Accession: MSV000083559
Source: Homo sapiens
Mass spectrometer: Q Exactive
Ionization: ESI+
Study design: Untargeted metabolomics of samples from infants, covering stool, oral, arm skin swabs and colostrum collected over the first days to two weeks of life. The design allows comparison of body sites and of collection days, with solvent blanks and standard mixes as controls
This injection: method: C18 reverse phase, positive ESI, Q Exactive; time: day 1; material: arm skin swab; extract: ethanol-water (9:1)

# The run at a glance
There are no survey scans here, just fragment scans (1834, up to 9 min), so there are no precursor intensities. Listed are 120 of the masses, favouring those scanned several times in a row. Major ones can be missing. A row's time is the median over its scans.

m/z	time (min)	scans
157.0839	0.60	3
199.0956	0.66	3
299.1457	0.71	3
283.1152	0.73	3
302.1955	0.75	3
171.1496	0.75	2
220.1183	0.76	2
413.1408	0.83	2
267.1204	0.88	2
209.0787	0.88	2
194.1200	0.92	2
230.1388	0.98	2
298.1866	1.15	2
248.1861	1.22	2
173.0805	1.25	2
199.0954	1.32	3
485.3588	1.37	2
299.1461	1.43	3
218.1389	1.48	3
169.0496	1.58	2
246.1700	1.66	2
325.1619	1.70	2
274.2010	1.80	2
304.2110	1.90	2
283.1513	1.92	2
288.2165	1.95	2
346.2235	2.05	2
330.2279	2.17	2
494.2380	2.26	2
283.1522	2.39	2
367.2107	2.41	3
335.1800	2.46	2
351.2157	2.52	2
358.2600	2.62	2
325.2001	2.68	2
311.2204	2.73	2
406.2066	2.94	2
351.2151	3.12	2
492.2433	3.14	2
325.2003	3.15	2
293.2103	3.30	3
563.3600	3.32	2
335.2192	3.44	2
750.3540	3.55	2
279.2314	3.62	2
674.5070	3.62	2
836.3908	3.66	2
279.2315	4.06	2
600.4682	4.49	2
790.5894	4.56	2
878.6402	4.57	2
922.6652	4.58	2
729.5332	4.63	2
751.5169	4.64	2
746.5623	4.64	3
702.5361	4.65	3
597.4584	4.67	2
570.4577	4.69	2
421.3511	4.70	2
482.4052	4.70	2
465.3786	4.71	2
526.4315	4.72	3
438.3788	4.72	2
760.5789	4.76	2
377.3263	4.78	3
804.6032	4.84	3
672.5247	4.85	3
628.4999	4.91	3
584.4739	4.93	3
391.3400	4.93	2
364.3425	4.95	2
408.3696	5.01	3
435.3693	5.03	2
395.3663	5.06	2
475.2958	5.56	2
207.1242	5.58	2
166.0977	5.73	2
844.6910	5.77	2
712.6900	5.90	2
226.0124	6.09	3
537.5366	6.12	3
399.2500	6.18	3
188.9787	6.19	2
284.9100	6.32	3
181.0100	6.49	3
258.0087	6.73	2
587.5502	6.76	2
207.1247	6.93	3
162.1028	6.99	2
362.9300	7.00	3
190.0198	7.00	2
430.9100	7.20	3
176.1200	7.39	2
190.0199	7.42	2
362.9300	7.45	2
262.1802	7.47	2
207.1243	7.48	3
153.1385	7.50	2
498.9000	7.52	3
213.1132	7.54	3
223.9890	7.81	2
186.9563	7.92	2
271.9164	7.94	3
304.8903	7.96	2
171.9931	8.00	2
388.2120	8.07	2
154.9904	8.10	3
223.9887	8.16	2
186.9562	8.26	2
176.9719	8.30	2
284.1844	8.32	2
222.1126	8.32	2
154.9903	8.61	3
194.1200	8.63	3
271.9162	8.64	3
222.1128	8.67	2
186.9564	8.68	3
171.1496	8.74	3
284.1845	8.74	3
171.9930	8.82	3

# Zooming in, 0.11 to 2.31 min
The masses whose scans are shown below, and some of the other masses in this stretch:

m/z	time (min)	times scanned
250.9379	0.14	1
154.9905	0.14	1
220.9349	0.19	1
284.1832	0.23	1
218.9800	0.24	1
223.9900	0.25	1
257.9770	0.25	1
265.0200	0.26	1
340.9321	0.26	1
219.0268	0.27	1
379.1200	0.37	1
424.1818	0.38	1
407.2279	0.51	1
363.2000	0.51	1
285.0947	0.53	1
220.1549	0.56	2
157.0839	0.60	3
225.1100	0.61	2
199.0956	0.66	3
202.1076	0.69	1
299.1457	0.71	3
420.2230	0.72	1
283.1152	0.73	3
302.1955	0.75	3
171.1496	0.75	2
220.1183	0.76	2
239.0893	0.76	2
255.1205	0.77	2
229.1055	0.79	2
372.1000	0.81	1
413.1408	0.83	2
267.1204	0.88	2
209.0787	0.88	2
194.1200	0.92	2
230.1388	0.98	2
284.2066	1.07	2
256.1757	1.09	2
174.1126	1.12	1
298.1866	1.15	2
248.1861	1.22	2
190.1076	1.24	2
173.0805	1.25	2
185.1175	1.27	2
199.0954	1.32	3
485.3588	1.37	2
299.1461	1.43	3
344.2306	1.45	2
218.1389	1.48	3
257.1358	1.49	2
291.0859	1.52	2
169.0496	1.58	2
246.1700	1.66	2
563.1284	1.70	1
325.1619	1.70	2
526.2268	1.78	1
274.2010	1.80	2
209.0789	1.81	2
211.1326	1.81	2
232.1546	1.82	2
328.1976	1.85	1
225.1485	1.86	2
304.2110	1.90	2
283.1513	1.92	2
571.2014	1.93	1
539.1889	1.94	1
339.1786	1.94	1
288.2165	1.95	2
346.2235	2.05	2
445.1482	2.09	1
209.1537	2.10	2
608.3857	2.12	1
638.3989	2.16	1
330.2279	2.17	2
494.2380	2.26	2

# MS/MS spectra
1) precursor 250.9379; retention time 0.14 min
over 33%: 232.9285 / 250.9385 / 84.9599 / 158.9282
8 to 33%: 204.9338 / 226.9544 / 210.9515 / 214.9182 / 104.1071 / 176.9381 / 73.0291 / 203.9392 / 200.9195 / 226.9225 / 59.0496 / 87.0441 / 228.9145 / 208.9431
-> Likely inorganic or metal-containing ion. Confidence 0.80.

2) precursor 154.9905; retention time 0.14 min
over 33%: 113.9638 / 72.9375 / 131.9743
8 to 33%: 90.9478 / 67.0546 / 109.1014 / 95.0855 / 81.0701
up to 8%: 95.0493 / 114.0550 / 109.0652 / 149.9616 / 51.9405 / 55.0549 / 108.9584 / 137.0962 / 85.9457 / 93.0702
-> Likely iron adduct ion: FeC4H7N2O+. Confidence 0.96.

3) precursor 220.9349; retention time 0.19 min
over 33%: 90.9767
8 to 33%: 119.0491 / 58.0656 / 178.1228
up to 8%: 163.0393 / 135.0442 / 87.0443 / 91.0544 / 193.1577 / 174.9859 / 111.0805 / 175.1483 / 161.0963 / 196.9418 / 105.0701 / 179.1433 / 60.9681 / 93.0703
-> Likely inorganic or metal-containing ion. This scan alone may not settle the call. Confidence 0.69.

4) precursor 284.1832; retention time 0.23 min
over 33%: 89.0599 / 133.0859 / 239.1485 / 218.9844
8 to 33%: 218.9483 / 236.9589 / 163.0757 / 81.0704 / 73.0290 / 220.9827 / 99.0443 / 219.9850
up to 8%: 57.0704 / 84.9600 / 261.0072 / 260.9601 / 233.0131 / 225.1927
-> Best ion formula, uncertain: C15H26NO4+. This scan alone may not settle the call. Confidence 0.67.
Annotated peaks:
99.0443 C5H7O2+ loss of C10H19NO2
81.0704 C6H9+
73.0290 C3H5O2+
57.0704 C4H9+

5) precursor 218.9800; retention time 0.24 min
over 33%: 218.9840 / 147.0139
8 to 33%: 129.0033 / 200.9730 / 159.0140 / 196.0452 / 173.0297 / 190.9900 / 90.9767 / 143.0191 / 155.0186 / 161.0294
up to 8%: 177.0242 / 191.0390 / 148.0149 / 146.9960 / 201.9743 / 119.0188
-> Likely inorganic or metal-containing ion. This scan alone may not settle the call. Confidence 0.75.

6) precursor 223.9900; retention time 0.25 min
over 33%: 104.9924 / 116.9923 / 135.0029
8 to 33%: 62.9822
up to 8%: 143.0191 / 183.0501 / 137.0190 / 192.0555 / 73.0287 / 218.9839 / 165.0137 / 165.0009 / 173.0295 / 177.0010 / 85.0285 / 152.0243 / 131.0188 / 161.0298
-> Likely inorganic or metal-containing ion. This scan alone may not settle the call. Confidence 0.73.

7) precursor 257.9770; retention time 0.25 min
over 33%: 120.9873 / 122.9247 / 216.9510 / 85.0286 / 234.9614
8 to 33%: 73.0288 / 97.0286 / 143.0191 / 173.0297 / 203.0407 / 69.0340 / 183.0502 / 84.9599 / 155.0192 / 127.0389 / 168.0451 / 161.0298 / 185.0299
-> Likely inorganic or metal-containing ion. This scan alone may not settle the call. Confidence 0.77.

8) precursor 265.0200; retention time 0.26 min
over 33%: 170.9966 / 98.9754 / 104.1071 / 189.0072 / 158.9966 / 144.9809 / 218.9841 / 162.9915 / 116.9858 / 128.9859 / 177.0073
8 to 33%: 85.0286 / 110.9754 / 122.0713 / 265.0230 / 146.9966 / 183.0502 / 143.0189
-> Likely calcium adduct ion: CaC11H13O3S+. Confidence 0.60.

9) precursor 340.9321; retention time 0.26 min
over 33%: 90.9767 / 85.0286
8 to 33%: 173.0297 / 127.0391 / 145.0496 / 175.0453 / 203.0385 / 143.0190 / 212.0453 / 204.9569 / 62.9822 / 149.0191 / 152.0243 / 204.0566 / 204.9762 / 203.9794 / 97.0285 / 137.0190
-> Likely inorganic or metal-containing ion. This scan alone may not settle the call. Confidence 0.78.

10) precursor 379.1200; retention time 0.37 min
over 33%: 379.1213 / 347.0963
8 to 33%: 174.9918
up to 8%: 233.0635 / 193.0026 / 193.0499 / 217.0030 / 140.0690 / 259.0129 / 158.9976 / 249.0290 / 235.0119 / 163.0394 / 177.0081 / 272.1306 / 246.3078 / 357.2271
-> Best ion formula, uncertain: C13H24NaO11+. This scan alone may not settle the call.

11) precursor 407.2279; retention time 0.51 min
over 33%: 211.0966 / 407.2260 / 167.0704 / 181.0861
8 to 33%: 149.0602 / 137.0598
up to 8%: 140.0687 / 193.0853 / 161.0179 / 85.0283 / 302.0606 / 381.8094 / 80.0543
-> Formula candidates: C19H35O9+ 0.67. If right, neutral C19H34O9, [M+H]+. Assuming C19H35O9+: fragments: 211.0966 C11H15O4+, 181.0861 C10H13O3+, 167.0704 C9H11O3+, 149.0602 C9H9O2+, 137.0598 C8H9O2+.

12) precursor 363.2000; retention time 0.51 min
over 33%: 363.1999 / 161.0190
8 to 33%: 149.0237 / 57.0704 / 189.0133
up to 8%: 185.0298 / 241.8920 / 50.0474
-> Tentatively prolylprolyllysine, NCCCCC(NC(=O)C1CCCN1C(=O)C1CCCN1)C(=O)O or a related isomer (C16H28N4O4, [M+Na]+). Another ion of the same compound would help confirm this. Confidence 0.50.
Annotated peaks:
363.1999 C16H28N4NaO4+ precursor
185.0298 C5H5N4O4+ loss of C11H23Na
161.0190 C5H4N3NaO2+•
149.0237 C8H5O3+
57.0704 C4H9+

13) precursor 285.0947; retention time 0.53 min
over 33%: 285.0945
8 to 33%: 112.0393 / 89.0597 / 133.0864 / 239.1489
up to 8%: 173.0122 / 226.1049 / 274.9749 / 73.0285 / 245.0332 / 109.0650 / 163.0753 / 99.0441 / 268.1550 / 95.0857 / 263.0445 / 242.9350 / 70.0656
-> Small ions: 112.0393 C5H6NO2+, 95.0857 C7H11+, 89.0597 C4H9O2+, 73.0285 C3H5O2+, 70.0656 C4H8N+. Possible markers: 89.0597 (polyethylene glycol unit), 70.0656 (proline immonium).

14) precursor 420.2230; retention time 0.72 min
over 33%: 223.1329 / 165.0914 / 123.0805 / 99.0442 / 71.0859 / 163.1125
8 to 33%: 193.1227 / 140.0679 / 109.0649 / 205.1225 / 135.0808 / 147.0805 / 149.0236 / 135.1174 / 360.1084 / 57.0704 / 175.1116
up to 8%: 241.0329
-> C19H34NO9+; most likely C19H30O9 as [M+NH4]+. No structure assigned. This scan alone may not settle the call. Confidence 0.87.
Annotated peaks:
223.1329 C13H19O3+ loss of C6H15NO6
205.1225 C13H17O2+
193.1227 C12H17O2+
175.1116 C12H15O+
165.0914 C10H13O2+
163.1125 C11H15O+
149.0236 C8H5O3+
147.0805 C10H11O+
135.1174 C10H15+
135.0808 C9H11O+
123.0805 C8H11O+
109.0649 C7H9O+
99.0442 C5H7O2+
71.0859 C5H11+
57.0704 C4H9+

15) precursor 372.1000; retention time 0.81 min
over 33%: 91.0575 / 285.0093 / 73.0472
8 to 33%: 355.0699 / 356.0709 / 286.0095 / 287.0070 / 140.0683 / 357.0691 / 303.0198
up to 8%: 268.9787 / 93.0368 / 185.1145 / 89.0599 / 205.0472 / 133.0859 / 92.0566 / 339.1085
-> Likely metal adduct ion. Confidence 0.97.

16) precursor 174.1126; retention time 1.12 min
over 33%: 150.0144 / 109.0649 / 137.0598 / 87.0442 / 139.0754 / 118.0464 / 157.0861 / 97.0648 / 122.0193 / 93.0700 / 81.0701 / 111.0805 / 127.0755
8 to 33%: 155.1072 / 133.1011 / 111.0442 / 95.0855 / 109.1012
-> C8H16NO3+; most likely C8H12O3 as [M+NH4]+. No structure assigned. Confidence 0.96.
Annotated peaks:
157.0861 C8H13O3+ loss of NH3
139.0754 C8H11O2+ loss of H2O + NH3
127.0755 C7H11O2+ loss of CH5NO
111.0805 C7H11O+ loss of CH5NO2
111.0442 C6H7O2+
109.0649 C7H9O+
97.0648 C6H9O+ loss of C2H7NO2
95.0855 C7H11+ loss of CH5NO3
93.0700 C7H9+
87.0442 C4H7O2+ loss of C4H9NO
81.0701 C6H9+ loss of C2H7NO3

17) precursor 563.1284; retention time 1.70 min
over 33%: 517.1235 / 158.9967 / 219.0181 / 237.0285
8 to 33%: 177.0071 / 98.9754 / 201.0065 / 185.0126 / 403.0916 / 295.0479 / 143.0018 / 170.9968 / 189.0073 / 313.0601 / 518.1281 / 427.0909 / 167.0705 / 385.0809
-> Mass differences fit CH2O2 to 517.1235. Formula candidates: C21H28N2O14P+ 0.09.

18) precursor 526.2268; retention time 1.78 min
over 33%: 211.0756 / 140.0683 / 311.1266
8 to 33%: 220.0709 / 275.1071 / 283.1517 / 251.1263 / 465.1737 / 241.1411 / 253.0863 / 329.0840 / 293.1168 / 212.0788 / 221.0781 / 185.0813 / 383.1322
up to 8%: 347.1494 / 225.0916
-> C25H36NO11+; most likely C25H32O11 as [M+NH4]+. No structure assigned.

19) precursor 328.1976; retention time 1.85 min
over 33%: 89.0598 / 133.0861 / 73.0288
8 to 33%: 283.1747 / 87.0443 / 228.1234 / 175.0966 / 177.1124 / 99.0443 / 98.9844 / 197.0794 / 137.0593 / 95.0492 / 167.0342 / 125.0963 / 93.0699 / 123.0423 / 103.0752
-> [M+NH4]+ of C13H26O8; best candidate, uncertain: O=COCCOCCOCCOCCOCCOCCO. This scan alone may not settle the call. Confidence 0.69.
Candidates for C13H26O8 [M+NH4]+, with the chance of each:
O=COCCOCCOCCOCCOCCOCCO 69%
other 31%
Annotated peaks:
283.1747 C12H27O7+ loss of CH3NO
228.1234 C11H18NO4+
177.1124 C8H17O4+ loss of C5H13NO4
175.0966 C8H15O4+
167.0342 C8H7O4+
137.0593 C8H9O2+
133.0861 C6H13O3+ loss of C7H17NO5
125.0963 C8H13O+
103.0752 C5H11O2+
99.0443 C5H7O2+
95.0492 C6H7O+
93.0699 C7H9+
89.0598 C4H9O2+
87.0443 C4H7O2+
73.0288 C3H5O2+

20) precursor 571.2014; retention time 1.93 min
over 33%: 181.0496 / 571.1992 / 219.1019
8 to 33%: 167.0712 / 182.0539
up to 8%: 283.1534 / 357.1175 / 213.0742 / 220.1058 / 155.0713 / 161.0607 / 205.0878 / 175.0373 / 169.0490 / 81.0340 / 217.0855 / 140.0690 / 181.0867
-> C26H35O14+; most likely C26H34O14 as [M+H]+. No structure assigned. Confidence 0.84.
Annotated peaks:
571.1992 C26H35O14+ precursor
357.1175 C16H21O9+
283.1534 C15H23O5+
219.1019 C13H15O3+
181.0496 C9H9O4+
167.0712 C9H11O3+

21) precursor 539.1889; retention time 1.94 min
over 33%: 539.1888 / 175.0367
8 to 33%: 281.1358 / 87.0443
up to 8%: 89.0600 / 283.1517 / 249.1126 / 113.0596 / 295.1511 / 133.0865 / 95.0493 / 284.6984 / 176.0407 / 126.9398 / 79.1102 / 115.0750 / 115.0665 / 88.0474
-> C27H32NaO10+; most likely C27H32O10 as [M+Na]+. No structure assigned. Another ion of the same compound would help confirm this. Confidence 0.71.
Annotated peaks:
539.1888 C27H32NaO10+ precursor
295.1511 C14H24NaO5+
283.1517 C13H24NaO5+
281.1358 C13H22NaO5+
249.1126 C14H17O4+
175.0367 C8H8NaO3+
133.0865 C6H13O3+
113.0596 C6H9O2+
95.0493 C6H7O+
89.0600 C4H9O2+
87.0443 C4H7O2+

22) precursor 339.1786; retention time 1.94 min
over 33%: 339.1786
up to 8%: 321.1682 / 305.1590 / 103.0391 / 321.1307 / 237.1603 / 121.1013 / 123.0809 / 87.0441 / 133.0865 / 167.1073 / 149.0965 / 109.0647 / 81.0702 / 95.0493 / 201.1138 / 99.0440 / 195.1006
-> Best ion formula, uncertain: C16H28NaO6+. Confidence 0.56.
Annotated peaks:
339.1786 C16H28NaO6+ precursor
321.1682 C16H26NaO5+ loss of H2O
201.1138 C10H17O4+ loss of C6H11NaO2
167.1073 C10H15O2+ loss of C6H13NaO4
149.0965 C10H13O+
133.0865 C6H13O3+
123.0809 C8H11O+
121.1013 C9H13+
109.0647 C7H9O+
103.0391 C4H7O3+
99.0440 C5H7O2+
95.0493 C6H7O+
87.0441 C4H7O2+
81.0702 C6H9+

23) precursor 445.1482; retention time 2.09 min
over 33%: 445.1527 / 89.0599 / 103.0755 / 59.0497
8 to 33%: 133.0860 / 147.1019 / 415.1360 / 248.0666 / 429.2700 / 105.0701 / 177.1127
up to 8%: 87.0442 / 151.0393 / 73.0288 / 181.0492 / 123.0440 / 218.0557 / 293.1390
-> Mass differences fit CH2O to 415.1360. Small ions: 105.0701 C8H9+, 89.0599 C4H9O2+, 87.0442 C4H7O2+, 73.0288 C3H5O2+, 59.0497 C3H7O+. Possible markers: 89.0599 (polyethylene glycol unit). Formula candidates: C23H25O9+ 0.34.

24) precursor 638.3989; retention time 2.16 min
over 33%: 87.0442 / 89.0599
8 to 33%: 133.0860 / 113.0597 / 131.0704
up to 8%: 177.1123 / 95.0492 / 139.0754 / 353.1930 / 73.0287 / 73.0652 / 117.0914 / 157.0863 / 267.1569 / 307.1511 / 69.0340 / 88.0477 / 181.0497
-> Best ion formula, uncertain: C27H60NO15+. Confidence 0.72.
Annotated peaks:
177.1123 C8H17O4+
157.0863 C8H13O3+
139.0754 C8H11O2+
133.0860 C6H13O3+
131.0704 C6H11O3+
117.0914 C6H13O2+
113.0597 C6H9O2+
95.0492 C6H7O+
89.0599 C4H9O2+
87.0442 C4H7O2+
73.0652 C4H9O+
73.0287 C3H5O2+

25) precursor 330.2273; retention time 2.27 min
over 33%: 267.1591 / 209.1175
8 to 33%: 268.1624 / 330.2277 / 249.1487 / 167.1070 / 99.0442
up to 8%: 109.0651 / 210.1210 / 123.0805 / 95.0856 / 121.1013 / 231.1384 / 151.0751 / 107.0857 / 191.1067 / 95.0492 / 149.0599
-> C17H32NO5+; most likely C17H28O5 as [M+NH4]+. No structure assigned. Confidence 0.85.
Candidates for C17H28O5 [M+NH4]+, with the chance of each:
Arteether, CCOC1OC2OC3(C)CCC4C(C)CCC(C1C)C24OO3 23%
other 77%
Annotated peaks:
330.2277 C17H32NO5+ precursor
267.1591 C15H23O4+
249.1487 C15H21O3+
231.1384 C15H19O2+
167.1070 C10H15O2+ loss of C7H17NO3
151.0751 C9H11O2+
149.0599 C9H9O2+
123.0805 C8H11O+
121.1013 C9H13+
109.0651 C7H9O+
107.0857 C8H11+
99.0442 C5H7O2+
95.0856 C7H11+
95.0492 C6H7O+

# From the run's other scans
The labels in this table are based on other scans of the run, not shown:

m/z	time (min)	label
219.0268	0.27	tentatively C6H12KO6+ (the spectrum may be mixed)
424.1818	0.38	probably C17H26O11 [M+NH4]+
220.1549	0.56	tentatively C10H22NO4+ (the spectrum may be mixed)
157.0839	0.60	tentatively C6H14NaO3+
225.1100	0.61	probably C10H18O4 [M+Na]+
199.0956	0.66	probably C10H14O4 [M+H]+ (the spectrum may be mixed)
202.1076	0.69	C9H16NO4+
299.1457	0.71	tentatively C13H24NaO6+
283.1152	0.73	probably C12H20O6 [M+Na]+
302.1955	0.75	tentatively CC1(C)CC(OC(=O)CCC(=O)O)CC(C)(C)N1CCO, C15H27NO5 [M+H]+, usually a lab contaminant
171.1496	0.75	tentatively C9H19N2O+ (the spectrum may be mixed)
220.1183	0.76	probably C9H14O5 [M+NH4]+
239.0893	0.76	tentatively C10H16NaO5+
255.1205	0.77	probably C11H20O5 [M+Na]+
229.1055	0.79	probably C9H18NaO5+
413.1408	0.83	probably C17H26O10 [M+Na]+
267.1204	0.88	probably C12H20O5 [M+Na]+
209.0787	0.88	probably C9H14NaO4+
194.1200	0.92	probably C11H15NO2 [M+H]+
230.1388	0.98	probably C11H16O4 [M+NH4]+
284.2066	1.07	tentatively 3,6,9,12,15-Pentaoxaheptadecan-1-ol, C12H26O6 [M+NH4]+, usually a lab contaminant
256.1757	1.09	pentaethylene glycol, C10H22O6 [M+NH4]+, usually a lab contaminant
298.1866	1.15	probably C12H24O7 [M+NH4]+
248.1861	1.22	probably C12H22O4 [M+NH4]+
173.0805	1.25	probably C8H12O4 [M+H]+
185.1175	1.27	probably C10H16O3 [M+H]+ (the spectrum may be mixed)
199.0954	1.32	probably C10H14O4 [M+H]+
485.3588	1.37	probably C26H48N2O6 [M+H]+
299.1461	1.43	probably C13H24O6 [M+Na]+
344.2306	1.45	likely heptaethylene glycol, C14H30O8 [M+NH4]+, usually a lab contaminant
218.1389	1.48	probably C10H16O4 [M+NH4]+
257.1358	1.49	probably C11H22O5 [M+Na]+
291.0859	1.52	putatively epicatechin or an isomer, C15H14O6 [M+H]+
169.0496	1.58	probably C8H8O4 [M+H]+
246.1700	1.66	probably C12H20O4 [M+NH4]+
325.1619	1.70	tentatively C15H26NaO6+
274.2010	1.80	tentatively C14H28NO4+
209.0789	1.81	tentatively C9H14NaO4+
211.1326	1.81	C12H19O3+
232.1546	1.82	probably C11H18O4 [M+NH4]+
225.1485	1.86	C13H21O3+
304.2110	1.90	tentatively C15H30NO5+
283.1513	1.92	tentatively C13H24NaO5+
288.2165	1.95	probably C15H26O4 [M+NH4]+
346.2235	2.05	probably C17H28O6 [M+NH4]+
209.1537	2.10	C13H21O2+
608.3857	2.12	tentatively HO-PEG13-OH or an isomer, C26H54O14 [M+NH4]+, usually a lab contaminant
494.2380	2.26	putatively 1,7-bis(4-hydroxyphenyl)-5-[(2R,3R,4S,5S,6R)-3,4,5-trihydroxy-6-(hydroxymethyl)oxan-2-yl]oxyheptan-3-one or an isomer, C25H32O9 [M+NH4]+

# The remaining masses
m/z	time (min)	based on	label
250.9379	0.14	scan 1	probably an inorganic or metal-containing ion
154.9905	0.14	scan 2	probably an iron adduct ion
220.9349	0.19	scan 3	probably an inorganic or metal-containing ion
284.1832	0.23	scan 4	tentatively C15H26NO4+
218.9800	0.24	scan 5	probably an inorganic or metal-containing ion
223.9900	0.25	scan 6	probably an inorganic or metal-containing ion
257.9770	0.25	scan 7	probably an inorganic or metal-containing ion
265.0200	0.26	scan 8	probably a calcium adduct ion
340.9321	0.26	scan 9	probably an inorganic or metal-containing ion
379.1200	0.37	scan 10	tentatively C13H24NaO11+
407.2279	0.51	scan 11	unlabelled
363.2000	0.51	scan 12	tentatively prolylprolyllysine or an isomer, C16H28N4O4 [M+Na]+
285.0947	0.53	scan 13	unlabelled
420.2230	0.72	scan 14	probably C19H30O9 [M+NH4]+
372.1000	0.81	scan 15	probably a metal adduct ion
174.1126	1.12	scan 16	probably C8H12O3 [M+NH4]+
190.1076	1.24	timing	probably [M+NH4]+ of the molecule that gives 173.0805 (C8H12O4)
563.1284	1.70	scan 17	unlabelled
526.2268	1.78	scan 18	probably C25H32O11 [M+NH4]+
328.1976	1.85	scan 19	tentatively O=COCCOCCOCCOCCOCCOCCO, C13H26O8 [M+NH4]+, usually a lab contaminant
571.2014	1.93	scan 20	probably C26H34O14 [M+H]+
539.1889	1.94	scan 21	probably C27H32O10 [M+Na]+
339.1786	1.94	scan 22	tentatively C16H28NaO6+
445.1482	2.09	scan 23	unlabelled
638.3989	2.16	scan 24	tentatively C27H60NO15+
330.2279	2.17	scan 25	probably C17H28O5 [M+NH4]+

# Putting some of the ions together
- At 1.25 min, 2 masses probably come from one molecule, C8H12O4: 173.0805 [M+H]+ and 190.1076 [M+NH4]+.